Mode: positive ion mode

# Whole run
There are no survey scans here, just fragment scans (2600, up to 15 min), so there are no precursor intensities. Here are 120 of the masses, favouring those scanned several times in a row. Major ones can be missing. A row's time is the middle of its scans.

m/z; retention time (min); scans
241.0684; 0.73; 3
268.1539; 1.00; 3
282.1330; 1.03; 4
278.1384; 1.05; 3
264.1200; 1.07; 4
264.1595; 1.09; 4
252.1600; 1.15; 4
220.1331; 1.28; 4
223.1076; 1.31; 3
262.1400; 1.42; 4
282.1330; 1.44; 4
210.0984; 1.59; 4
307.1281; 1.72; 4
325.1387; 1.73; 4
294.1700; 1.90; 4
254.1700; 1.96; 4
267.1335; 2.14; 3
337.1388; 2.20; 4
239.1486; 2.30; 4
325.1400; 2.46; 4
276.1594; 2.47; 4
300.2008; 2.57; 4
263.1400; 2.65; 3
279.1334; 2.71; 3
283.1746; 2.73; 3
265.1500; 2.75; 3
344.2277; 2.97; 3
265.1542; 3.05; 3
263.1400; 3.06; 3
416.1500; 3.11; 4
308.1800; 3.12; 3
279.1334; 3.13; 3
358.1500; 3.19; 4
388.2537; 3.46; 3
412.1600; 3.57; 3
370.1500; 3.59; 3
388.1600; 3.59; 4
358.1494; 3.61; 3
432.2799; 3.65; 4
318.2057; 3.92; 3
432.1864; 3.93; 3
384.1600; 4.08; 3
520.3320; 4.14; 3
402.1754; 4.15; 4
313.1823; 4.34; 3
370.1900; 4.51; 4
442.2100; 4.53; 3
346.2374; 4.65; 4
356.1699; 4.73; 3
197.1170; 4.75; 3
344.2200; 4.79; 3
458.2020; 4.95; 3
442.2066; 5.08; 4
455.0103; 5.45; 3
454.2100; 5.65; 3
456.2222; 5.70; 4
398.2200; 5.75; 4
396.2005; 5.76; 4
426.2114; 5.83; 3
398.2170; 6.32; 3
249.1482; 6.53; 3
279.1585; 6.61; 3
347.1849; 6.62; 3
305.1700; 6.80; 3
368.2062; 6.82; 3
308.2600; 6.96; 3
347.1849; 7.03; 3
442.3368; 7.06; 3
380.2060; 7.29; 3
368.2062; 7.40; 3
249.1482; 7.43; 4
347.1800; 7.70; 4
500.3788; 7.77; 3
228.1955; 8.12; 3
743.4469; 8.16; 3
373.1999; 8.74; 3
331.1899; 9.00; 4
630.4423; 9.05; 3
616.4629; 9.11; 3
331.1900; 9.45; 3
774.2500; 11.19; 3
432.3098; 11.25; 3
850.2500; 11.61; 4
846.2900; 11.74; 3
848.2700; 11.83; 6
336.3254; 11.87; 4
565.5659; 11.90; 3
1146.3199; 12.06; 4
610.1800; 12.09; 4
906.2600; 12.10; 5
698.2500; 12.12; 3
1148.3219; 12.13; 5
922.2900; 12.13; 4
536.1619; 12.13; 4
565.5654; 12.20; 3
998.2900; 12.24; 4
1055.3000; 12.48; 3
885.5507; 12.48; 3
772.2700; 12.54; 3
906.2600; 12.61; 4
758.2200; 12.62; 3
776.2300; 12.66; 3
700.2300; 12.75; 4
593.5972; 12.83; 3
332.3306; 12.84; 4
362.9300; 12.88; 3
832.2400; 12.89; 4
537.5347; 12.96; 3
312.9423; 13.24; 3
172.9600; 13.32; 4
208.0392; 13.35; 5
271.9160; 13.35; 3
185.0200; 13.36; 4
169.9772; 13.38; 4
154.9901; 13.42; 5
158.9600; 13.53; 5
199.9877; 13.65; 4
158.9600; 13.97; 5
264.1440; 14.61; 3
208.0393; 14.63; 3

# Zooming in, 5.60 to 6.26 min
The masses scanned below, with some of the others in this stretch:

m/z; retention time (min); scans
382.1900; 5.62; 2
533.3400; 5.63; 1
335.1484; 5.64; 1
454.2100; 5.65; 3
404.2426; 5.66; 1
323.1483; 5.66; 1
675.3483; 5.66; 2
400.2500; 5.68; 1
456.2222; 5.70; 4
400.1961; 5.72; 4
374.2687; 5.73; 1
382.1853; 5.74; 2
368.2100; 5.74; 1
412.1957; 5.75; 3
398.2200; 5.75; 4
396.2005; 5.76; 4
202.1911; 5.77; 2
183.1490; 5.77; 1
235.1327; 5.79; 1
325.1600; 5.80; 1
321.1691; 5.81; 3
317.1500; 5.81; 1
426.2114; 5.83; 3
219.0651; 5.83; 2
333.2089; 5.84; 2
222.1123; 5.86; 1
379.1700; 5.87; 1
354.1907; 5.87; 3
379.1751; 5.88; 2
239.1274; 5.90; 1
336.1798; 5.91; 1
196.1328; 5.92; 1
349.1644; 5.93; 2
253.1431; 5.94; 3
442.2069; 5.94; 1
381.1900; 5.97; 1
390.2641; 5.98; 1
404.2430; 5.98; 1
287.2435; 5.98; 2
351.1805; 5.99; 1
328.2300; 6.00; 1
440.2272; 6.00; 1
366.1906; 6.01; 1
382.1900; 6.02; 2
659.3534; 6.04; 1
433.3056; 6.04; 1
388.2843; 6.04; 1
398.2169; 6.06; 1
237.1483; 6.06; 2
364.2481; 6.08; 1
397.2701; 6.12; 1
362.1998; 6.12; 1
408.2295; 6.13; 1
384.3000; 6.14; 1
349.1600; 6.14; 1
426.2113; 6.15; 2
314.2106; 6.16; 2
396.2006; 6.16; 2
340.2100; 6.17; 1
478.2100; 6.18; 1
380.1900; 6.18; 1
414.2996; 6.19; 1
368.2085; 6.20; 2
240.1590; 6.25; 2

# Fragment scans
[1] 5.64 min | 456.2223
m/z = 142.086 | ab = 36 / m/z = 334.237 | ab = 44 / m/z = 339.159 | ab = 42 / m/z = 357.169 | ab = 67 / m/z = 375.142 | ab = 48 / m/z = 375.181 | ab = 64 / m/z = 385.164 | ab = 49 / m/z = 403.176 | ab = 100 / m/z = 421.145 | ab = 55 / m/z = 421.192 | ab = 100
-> Ion formula C22H34NO9+; adduct and structure open. (p = 0.97).
Peak assignments: 403.176: C22H27O7+ loss of 2 H2O + NH3; 385.164: C22H25O6+; 375.181: C21H27O6+; 375.142: C20H23O7+; 357.169: C21H25O5+; 339.159: C21H23O4+; 334.237: C20H32NO3+

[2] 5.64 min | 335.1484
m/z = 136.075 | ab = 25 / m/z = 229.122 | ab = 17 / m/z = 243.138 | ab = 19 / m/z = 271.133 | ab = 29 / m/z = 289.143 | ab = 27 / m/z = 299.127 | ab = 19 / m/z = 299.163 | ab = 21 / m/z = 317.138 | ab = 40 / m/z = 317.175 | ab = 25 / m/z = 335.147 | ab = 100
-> Ion formula C18H23O6+; adduct and structure open. (p = 0.99).
Peak assignments: 335.147: C18H23O6+ (precursor); 317.138: C18H21O5+ loss of H2O; 299.127: C18H19O4+ loss of 2 H2O; 289.143: C17H21O4+ loss of CH2O2; 271.133: C17H19O3+ loss of CH2O2 + H2O; 243.138: C16H19O2+ loss of C2H4O4; 229.122: C15H17O2+

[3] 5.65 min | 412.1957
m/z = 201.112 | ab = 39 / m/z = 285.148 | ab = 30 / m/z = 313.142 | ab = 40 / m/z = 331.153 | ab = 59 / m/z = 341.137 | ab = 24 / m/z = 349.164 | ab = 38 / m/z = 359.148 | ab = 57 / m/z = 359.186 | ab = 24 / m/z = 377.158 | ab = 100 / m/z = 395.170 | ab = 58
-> Ion C20H30NO8+, likely [M+NH4]+ of C20H26O8; structure open. (p = 0.98).
Peak assignments: 395.170: C20H27O8+ loss of NH3; 377.158: C20H25O7+ loss of H2O + NH3; 359.148: C20H23O6+ loss of 2 H2O + NH3; 349.164: C19H25O6+ loss of CH5NO2; 341.137: C20H21O5+; 331.153: C19H23O5+; 313.142: C19H21O4+; 285.148: C18H21O3+; 201.112: C10H17O4+

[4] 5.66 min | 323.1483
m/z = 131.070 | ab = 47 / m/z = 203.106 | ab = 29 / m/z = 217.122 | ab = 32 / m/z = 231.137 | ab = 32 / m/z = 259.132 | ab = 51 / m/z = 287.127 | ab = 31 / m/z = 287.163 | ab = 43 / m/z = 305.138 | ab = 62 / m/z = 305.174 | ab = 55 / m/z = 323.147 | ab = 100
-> Ion C17H23O6+, likely [M+H]+ of C17H22O6; structure open. (p = 0.85).
Peak assignments: 323.147: C17H23O6+ (precursor); 305.138: C17H21O5+ loss of H2O; 287.127: C17H19O4+ loss of 2 H2O; 259.132: C16H19O3+ loss of CH2O2 + H2O; 231.137: C15H19O2+ loss of C2H4O4; 217.122: C14H17O2+; 203.106: C13H15O2+; 131.070: C6H11O3+

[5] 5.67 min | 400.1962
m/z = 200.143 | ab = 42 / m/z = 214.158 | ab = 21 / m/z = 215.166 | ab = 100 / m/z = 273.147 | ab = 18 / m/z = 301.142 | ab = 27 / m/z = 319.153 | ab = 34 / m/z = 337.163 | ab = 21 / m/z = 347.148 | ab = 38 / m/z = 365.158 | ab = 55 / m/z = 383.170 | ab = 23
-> Ion formula C19H30NO8+; adduct and structure open. (p = 1.00).
Peak assignments: 383.170: C19H27O8+ loss of NH3; 365.158: C19H25O7+ loss of H2O + NH3; 347.148: C19H23O6+ loss of 2 H2O + NH3; 337.163: C18H25O6+ loss of CH5NO2; 319.153: C18H23O5+; 301.142: C18H21O4+; 273.147: C17H21O3+; 215.166: C15H21N+•; 214.158: C15H20N+; 200.143: C14H18N+

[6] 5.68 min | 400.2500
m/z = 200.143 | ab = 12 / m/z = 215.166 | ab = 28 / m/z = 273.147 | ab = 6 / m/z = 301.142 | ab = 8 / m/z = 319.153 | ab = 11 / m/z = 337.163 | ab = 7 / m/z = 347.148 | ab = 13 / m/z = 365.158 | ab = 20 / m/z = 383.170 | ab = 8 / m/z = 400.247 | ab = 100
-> Unknown.

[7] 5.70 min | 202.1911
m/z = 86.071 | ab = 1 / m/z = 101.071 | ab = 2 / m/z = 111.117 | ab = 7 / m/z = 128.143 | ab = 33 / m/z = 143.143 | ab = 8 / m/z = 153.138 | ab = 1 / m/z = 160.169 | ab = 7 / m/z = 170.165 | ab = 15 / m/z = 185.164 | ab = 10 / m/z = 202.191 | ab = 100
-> Ion C10H24N3O+, likely [M+H]+ of C10H23N3O; structure open. (p = 0.97).
Peak assignments: 202.191: C10H24N3O+ (precursor); 185.164: C10H21N2O+ loss of NH3; 170.165: C9H20N3+ loss of CH4O; 160.169: C9H22NO+ loss of CH2N2; 153.138: C9H17N2+; 143.143: C9H19O+ loss of CH5N3; 128.143: C8H18N+ loss of C2H6N2O; 111.117: C8H15+ loss of C2H9N3O; 101.071: C4H9N2O+

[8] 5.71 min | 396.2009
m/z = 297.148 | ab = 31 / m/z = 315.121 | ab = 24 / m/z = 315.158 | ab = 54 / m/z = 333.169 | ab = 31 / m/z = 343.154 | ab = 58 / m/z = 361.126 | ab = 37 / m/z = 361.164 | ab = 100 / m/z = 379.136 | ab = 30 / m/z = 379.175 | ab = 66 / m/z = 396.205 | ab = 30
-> Ion C20H30NO7+, likely [M+NH4]+ of C20H26O7; structure open. (p = 0.97).
Peak assignments: 396.205: C20H30NO7+ (precursor); 379.175: C20H27O7+ loss of NH3; 361.164: C20H25O6+ loss of H2O + NH3; 343.154: C20H23O5+ loss of 2 H2O + NH3; 333.169: C19H25O5+ loss of CH5NO2; 315.158: C19H23O4+; 315.121: C18H19O5+; 297.148: C19H21O3+

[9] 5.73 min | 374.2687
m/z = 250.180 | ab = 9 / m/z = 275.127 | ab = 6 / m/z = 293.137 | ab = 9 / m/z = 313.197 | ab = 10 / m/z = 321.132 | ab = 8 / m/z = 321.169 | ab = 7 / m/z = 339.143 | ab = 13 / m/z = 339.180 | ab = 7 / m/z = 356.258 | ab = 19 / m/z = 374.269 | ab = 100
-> Ion C23H36NO3+, likely [M+H]+ of C23H35NO3; structure open. (p = 0.77).
Peak assignments: 374.269: C23H36NO3+ (precursor); 356.258: C23H34NO2+ loss of H2O; 250.180: C15H24NO2+

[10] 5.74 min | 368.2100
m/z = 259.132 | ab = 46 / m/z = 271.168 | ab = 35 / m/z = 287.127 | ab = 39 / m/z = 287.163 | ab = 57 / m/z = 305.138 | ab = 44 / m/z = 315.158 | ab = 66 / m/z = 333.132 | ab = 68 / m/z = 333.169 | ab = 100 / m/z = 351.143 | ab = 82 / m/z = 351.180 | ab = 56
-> No annotation.

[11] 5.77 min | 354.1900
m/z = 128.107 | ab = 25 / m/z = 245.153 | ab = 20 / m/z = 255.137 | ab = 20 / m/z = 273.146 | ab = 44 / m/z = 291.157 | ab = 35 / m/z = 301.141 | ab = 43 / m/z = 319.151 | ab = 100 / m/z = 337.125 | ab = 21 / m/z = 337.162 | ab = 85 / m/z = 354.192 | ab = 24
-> Best ion formula, uncertain: C18H28NO6+. Another ion of the same compound would help confirm this.

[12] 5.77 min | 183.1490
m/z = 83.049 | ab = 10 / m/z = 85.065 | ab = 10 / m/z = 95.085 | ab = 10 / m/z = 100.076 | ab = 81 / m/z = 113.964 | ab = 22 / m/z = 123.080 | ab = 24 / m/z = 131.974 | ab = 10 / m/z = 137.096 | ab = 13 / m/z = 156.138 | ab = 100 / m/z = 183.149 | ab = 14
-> Ion C10H19N2O+, likely [M+H]+ of C10H18N2O; structure open. (p = 0.79).
Peak assignments: 183.149: C10H19N2O+ (precursor); 156.138: C9H18NO+ loss of HCN; 137.096: C9H13O+ loss of CH6N2; 123.080: C8H11O+ loss of C2H8N2; 100.076: C5H10NO+ loss of C5H9N; 95.085: C7H11+ loss of C3H8N2O; 85.065: C5H9O+ loss of C5H10N2; 83.049: C5H7O+

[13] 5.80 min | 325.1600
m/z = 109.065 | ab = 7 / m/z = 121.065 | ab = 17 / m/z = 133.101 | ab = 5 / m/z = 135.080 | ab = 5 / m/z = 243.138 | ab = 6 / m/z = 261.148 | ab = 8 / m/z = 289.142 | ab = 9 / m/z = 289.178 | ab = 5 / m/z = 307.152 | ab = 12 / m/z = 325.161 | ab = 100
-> Low-mass fragments fit 135.080 C9H11O+, 133.101 C10H13+, 121.065 C8H9O+, 109.065 C7H9O+.

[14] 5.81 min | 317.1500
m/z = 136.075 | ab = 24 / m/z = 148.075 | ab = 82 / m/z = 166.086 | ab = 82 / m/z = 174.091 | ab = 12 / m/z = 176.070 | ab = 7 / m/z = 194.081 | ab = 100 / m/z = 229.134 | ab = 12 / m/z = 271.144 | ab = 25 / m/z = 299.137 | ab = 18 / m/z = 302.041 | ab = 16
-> Ion formula C17H21N2O4+; adduct and structure open. (p = 0.99).
Peak assignments: 271.144: C16H19N2O2+ loss of CH2O2; 229.134: C14H17N2O+ loss of C3H4O3; 194.081: C10H12NO3+; 176.070: C10H10NO2+; 174.091: C11H12NO+; 166.086: C9H12NO2+; 148.075: C9H10NO+; 136.075: C8H10NO+

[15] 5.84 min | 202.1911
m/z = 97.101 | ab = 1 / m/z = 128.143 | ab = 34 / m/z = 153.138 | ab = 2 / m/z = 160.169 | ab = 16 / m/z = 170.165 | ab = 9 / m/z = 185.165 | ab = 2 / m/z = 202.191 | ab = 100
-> Ion C10H24N3O+, likely [M+H]+ of C10H23N3O; structure open. (p = 0.96).
Peak assignments: 202.191: C10H24N3O+ (precursor); 185.165: C10H21N2O+ loss of NH3; 170.165: C9H20N3+ loss of CH4O; 160.169: C9H22NO+ loss of CH2N2; 153.138: C9H17N2+; 128.143: C8H18N+ loss of C2H6N2O

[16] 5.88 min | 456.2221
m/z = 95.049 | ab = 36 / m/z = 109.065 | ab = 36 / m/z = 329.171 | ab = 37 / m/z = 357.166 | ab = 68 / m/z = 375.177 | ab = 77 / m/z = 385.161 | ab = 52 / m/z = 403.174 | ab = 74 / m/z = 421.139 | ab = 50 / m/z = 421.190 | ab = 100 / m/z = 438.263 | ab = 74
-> Ion C22H34NO9+, likely [M+NH4]+ of C22H30O9; structure open. (p = 0.95).
Peak assignments: 403.174: C22H27O7+ loss of 2 H2O + NH3; 109.065: C7H9O+; 95.049: C6H7O+

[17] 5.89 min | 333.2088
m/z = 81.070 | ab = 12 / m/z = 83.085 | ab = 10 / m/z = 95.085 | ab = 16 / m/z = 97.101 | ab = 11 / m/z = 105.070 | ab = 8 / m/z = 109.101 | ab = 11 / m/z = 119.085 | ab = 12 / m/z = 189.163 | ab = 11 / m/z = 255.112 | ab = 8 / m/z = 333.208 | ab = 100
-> C17H33O4S+ fits the precursor's mass; [M+H]+ of C17H32O4S. Structure not assigned.
Peak assignments: 333.208: C17H33O4S+ (precursor); 189.163: C14H21+; 119.085: C9H11+; 109.101: C8H13+; 105.070: C8H9+; 97.101: C7H13+; 95.085: C7H11+; 83.085: C6H11+; 81.070: C6H9+

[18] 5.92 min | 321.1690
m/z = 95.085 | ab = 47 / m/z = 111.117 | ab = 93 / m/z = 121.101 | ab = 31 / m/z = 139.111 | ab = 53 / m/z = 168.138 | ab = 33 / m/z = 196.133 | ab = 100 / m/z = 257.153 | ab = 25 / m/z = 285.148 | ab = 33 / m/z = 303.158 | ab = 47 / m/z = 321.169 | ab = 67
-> Best ion formula, uncertain: C18H25O5+. (p = 0.79).
Peak assignments: 321.169: C18H25O5+ (precursor); 303.158: C18H23O4+ loss of H2O; 285.148: C18H21O3+ loss of 2 H2O; 257.153: C17H21O2+ loss of CH2O2 + H2O; 139.111: C9H15O+; 121.101: C9H13+; 111.117: C8H15+; 95.085: C7H11+

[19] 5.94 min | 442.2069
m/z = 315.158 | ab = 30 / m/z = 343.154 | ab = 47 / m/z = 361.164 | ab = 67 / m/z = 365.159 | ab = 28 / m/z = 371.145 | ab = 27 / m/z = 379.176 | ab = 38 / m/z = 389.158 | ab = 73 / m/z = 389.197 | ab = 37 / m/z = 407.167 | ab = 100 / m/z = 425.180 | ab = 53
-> Ion C21H32NO9+, likely [M+NH4]+ of C21H28O9; structure open. (p = 0.96).
Peak assignments: 425.180: C21H29O9+ loss of NH3; 389.158: C21H25O7+ loss of 2 H2O + NH3; 365.159: C19H25O7+ loss of C2H7NO2; 361.164: C20H25O6+; 343.154: C20H23O5+; 315.158: C19H23O4+

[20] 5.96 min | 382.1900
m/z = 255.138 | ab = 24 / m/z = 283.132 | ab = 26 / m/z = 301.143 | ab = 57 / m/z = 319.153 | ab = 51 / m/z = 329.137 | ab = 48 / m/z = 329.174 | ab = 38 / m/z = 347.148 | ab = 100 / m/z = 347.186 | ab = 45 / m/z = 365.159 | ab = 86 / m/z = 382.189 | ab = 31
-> Reads as metal adduct ion. (p = 0.83)

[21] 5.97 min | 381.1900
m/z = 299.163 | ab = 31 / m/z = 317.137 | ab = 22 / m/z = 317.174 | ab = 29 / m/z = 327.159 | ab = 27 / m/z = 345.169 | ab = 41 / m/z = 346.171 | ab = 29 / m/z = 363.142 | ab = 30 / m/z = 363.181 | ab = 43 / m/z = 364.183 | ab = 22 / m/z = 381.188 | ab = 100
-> Tentative formulas, best first: C20H29O7+ 0.88. Top candidate: [M+H]+ of C20H28O7. Under C20H29O7+: assigned product ions: 363.181 C20H27O6+, 345.169 C20H25O5+, 327.159 C20H23O4+, 317.174 C19H25O4+, 317.137 C18H21O5+, 299.163 C19H23O3+. Neutral losses: 2 H2O to 345.169, 3 H2O to 327.159, CH2O2 + H2O to 317.174.

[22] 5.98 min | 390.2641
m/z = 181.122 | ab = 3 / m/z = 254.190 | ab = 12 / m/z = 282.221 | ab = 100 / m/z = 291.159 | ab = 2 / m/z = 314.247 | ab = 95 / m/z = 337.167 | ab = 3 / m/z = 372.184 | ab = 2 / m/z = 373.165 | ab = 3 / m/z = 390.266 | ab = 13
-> Ion C23H36NO4+, likely [M+H]+ of C23H35NO4; structure open. (p = 0.73).
Peak assignments: 390.266: C23H36NO4+ (precursor); 314.247: C21H32NO+ loss of C2H4O3; 282.221: C20H28N+; 254.190: C18H24N+

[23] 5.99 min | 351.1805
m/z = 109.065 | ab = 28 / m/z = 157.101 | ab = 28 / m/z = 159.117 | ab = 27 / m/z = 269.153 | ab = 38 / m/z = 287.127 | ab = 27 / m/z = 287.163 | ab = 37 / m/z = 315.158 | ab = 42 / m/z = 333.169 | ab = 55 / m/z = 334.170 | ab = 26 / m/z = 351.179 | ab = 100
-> Ion C19H27O6+, likely [M+H]+ of C19H26O6; structure open. (p = 0.90).
Peak assignments: 351.179: C19H27O6+ (precursor); 333.169: C19H25O5+ loss of H2O; 315.158: C19H23O4+ loss of 2 H2O; 287.163: C18H23O3+ loss of CH2O2 + H2O; 287.127: C17H19O4+; 269.153: C18H21O2+; 159.117: C12H15+; 157.101: C12H13+; 109.065: C7H9O+

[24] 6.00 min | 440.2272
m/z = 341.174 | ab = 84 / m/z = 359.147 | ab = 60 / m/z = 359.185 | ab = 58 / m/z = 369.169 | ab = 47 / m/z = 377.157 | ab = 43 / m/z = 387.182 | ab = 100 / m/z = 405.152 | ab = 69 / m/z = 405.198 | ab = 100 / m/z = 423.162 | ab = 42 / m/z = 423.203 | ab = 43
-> Ion C22H34NO8+, likely [M+NH4]+ of C22H30O8; structure open. (p = 0.89).
Peak assignments: 369.169: C22H25O5+; 359.185: C21H27O5+; 359.147: C20H23O6+; 341.174: C21H25O4+

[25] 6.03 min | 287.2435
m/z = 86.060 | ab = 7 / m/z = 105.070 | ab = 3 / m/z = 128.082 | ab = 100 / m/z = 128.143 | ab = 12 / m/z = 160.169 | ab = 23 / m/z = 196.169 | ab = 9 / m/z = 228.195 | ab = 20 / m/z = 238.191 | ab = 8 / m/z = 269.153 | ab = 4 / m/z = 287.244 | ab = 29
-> Ion C14H31N4O2+, likely [M+H]+ of C14H30N4O2; structure open. (p = 0.92).
Peak assignments: 287.244: C14H31N4O2+ (precursor); 238.191: C13H24N3O+; 228.195: C13H26NO2+ loss of CH5N3; 196.169: C12H22NO+ loss of C2H9N3O; 160.169: C9H22NO+; 128.143: C8H18N+; 128.082: C5H10N3O+; 86.060: C4H8NO+

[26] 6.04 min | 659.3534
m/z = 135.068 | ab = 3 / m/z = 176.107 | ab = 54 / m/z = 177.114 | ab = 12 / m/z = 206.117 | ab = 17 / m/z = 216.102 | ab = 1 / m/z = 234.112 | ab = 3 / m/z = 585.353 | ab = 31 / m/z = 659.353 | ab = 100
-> Tentative formulas, best first: C35H51N2O10+ 0.23. Neutral losses: C2H2O3 to 585.353.

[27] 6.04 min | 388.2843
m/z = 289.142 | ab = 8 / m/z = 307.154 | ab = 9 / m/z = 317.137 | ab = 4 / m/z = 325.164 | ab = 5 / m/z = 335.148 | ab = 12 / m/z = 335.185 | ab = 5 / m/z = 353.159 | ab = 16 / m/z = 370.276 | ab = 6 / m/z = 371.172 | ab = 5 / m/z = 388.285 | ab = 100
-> Best ion formula, uncertain: C24H38NO3+. This spectrum alone may not be enough to confirm it.

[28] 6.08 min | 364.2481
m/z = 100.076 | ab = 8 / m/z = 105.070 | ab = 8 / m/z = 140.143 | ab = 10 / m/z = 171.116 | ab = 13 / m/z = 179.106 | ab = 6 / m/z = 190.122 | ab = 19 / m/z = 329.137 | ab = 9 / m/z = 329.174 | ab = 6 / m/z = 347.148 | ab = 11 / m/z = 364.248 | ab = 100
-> Best ion formula, uncertain: C21H34NO4+. (p = 0.77).
Peak assignments: 364.248: C21H34NO4+ (precursor); 190.122: C12H16NO+; 179.106: C11H15O2+; 171.116: C13H15+; 140.143: C9H18N+; 105.070: C8H9+; 100.076: C5H10NO+

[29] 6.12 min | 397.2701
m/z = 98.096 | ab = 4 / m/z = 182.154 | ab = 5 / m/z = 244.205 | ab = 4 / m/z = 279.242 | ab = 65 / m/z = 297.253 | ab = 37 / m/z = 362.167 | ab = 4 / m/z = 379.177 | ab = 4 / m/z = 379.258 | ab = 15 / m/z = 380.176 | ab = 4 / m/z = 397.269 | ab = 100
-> Ion C21H37N2O5+, likely [M+H]+ of C21H36N2O5; structure open. (p = 0.85).
Peak assignments: 397.269: C21H37N2O5+ (precursor); 379.258: C21H35N2O4+ loss of H2O; 297.253: C17H33N2O2+; 279.242: C17H31N2O+; 244.205: C17H26N+; 182.154: C11H20NO+; 98.096: C6H12N+

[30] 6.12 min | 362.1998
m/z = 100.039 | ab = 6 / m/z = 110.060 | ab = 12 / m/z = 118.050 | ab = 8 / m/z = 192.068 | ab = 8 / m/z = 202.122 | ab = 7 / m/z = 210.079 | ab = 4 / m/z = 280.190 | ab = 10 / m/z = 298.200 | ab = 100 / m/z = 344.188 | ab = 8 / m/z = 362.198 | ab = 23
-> Tentative formulas, best first: C17H32NO5S+ 0.46. Low-mass fragments fit 118.050 C4H8NO3+, 110.060 C6H8NO+, 100.039 C4H6NO2+.

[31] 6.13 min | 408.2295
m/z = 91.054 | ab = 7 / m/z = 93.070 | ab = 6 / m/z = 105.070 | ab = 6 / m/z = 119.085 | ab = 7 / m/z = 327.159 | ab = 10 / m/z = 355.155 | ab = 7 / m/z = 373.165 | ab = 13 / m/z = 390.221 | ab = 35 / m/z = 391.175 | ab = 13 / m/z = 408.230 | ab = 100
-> Low-mass fragments fit 119.085 C9H11+, 105.070 C8H9+, 93.070 C7H9+, 91.054 C7H7+. Possible markers: 91.054 (benzyl or tropylium).

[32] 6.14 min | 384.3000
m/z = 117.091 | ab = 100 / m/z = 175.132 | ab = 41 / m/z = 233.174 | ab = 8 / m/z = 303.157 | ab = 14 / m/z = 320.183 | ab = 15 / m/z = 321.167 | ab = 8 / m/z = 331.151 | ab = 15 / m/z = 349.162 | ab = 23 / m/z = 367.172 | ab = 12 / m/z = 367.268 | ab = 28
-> Low-mass fragments fit 117.091 C6H13O2+.

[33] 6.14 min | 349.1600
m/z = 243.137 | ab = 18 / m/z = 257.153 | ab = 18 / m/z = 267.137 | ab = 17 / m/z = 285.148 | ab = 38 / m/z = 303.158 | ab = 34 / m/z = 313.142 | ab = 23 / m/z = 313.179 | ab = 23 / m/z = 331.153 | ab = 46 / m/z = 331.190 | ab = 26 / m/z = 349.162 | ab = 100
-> Likely calcium adduct ion: CaC14H31NO4S+. (p = 0.56)

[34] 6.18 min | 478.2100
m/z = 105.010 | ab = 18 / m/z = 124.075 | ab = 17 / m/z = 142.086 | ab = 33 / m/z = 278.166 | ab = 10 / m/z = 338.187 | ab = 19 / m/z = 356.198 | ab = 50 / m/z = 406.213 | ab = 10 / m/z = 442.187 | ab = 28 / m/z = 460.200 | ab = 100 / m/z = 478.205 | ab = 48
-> Tentative formulas, best first: C23H33N3O6P+ 0.59; C24H33ClN3O5+ 0.31. Top candidate: [M+H]+ of C23H32N3O6P. Under C23H33N3O6P+: fragments: 460.200 C23H31N3O5P+, 442.187 C23H29N3O4P+, 406.213 C22H33NO4P+, 338.187 C18H29NO3P+, 142.086 C7H12NO2+, 124.075 C7H10NO+. Neutral losses: H2O to 460.200.

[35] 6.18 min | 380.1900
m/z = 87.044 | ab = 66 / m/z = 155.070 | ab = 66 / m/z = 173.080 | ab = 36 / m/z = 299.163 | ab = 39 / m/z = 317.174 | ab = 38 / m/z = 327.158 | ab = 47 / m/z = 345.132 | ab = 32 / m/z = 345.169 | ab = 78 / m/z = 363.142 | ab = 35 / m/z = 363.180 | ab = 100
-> Ion formula C16H30NO9+; adduct and structure open. Much of the strong signal is not assigned to this ion.

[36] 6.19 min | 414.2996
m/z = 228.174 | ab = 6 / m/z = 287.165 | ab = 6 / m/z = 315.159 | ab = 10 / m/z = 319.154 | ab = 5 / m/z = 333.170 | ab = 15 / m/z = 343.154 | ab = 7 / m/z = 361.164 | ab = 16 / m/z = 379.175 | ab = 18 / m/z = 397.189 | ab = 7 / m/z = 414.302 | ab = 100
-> Unassigned.

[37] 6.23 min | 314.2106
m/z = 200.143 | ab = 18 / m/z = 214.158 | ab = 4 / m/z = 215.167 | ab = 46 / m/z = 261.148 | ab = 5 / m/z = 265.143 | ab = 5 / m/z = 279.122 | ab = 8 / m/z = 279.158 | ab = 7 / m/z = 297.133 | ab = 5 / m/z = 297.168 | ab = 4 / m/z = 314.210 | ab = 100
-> Ion C20H28NO2+, likely [M+H]+ of C20H27NO2; structure open. (p = 0.70).
Peak assignments: 314.210: C20H28NO2+ (precursor); 215.167: C15H21N+•; 214.158: C15H20N+; 200.143: C14H18N+

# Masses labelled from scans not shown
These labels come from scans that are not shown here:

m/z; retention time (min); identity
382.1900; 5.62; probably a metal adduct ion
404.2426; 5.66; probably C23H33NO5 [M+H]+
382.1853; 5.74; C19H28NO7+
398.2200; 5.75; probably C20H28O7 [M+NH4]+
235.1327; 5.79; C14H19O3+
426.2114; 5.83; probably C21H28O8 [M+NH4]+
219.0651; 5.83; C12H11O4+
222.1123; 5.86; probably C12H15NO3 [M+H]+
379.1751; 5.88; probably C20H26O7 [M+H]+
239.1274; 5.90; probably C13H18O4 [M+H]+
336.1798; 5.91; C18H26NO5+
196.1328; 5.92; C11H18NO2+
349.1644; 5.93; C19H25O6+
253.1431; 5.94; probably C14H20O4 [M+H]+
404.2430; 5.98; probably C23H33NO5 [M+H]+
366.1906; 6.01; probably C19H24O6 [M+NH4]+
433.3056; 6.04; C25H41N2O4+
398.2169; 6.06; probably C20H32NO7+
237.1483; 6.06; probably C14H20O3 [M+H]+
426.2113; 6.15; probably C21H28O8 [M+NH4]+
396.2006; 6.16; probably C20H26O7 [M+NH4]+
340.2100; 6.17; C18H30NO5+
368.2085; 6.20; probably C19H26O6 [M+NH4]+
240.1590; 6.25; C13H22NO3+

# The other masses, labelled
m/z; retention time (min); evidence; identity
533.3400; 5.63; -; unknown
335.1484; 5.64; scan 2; C18H23O6+
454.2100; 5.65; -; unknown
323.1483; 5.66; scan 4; probably C17H22O6 [M+H]+
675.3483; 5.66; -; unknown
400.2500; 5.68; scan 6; unknown
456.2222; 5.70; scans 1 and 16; probably C22H30O9 [M+NH4]+
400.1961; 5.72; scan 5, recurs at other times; C19H30NO8+ (perhaps background, or a peak's tail)
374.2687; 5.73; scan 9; probably C23H35NO3 [M+H]+
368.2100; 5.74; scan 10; unknown
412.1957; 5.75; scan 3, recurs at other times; probably C20H26O8 [M+NH4]+ (perhaps background, or a peak's tail)
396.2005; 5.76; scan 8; probably C20H26O7 [M+NH4]+
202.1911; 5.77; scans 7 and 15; probably C10H23N3O [M+H]+
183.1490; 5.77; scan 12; probably C10H18N2O [M+H]+
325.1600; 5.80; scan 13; unknown
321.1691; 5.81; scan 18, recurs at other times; tentatively C18H25O5+ (perhaps background, or a peak's tail)
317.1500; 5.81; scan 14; C17H21N2O4+
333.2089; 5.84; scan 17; probably C17H32O4S [M+H]+
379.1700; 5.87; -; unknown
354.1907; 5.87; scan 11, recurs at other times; tentatively C18H28NO6+ (perhaps background, or a peak's tail)
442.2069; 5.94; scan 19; probably C21H28O9 [M+NH4]+
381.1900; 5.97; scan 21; unknown
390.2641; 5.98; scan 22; probably C23H35NO4 [M+H]+
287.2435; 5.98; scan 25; probably C14H30N4O2 [M+H]+
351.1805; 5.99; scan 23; probably C19H26O6 [M+H]+
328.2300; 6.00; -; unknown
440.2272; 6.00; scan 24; probably C22H30O8 [M+NH4]+
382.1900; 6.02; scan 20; probably a metal adduct ion
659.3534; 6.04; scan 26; unknown
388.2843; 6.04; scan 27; tentatively C24H38NO3+
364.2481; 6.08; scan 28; tentatively C21H34NO4+
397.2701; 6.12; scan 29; probably C21H36N2O5 [M+H]+
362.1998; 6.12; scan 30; unknown
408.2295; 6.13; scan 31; unknown
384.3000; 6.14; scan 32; unknown
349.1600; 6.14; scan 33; probably a calcium adduct ion
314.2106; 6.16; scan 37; probably C20H27NO2 [M+H]+
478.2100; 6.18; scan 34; unknown
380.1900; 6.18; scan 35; probably C16H30NO9+ (the spectrum may be mixed)
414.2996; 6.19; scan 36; unknown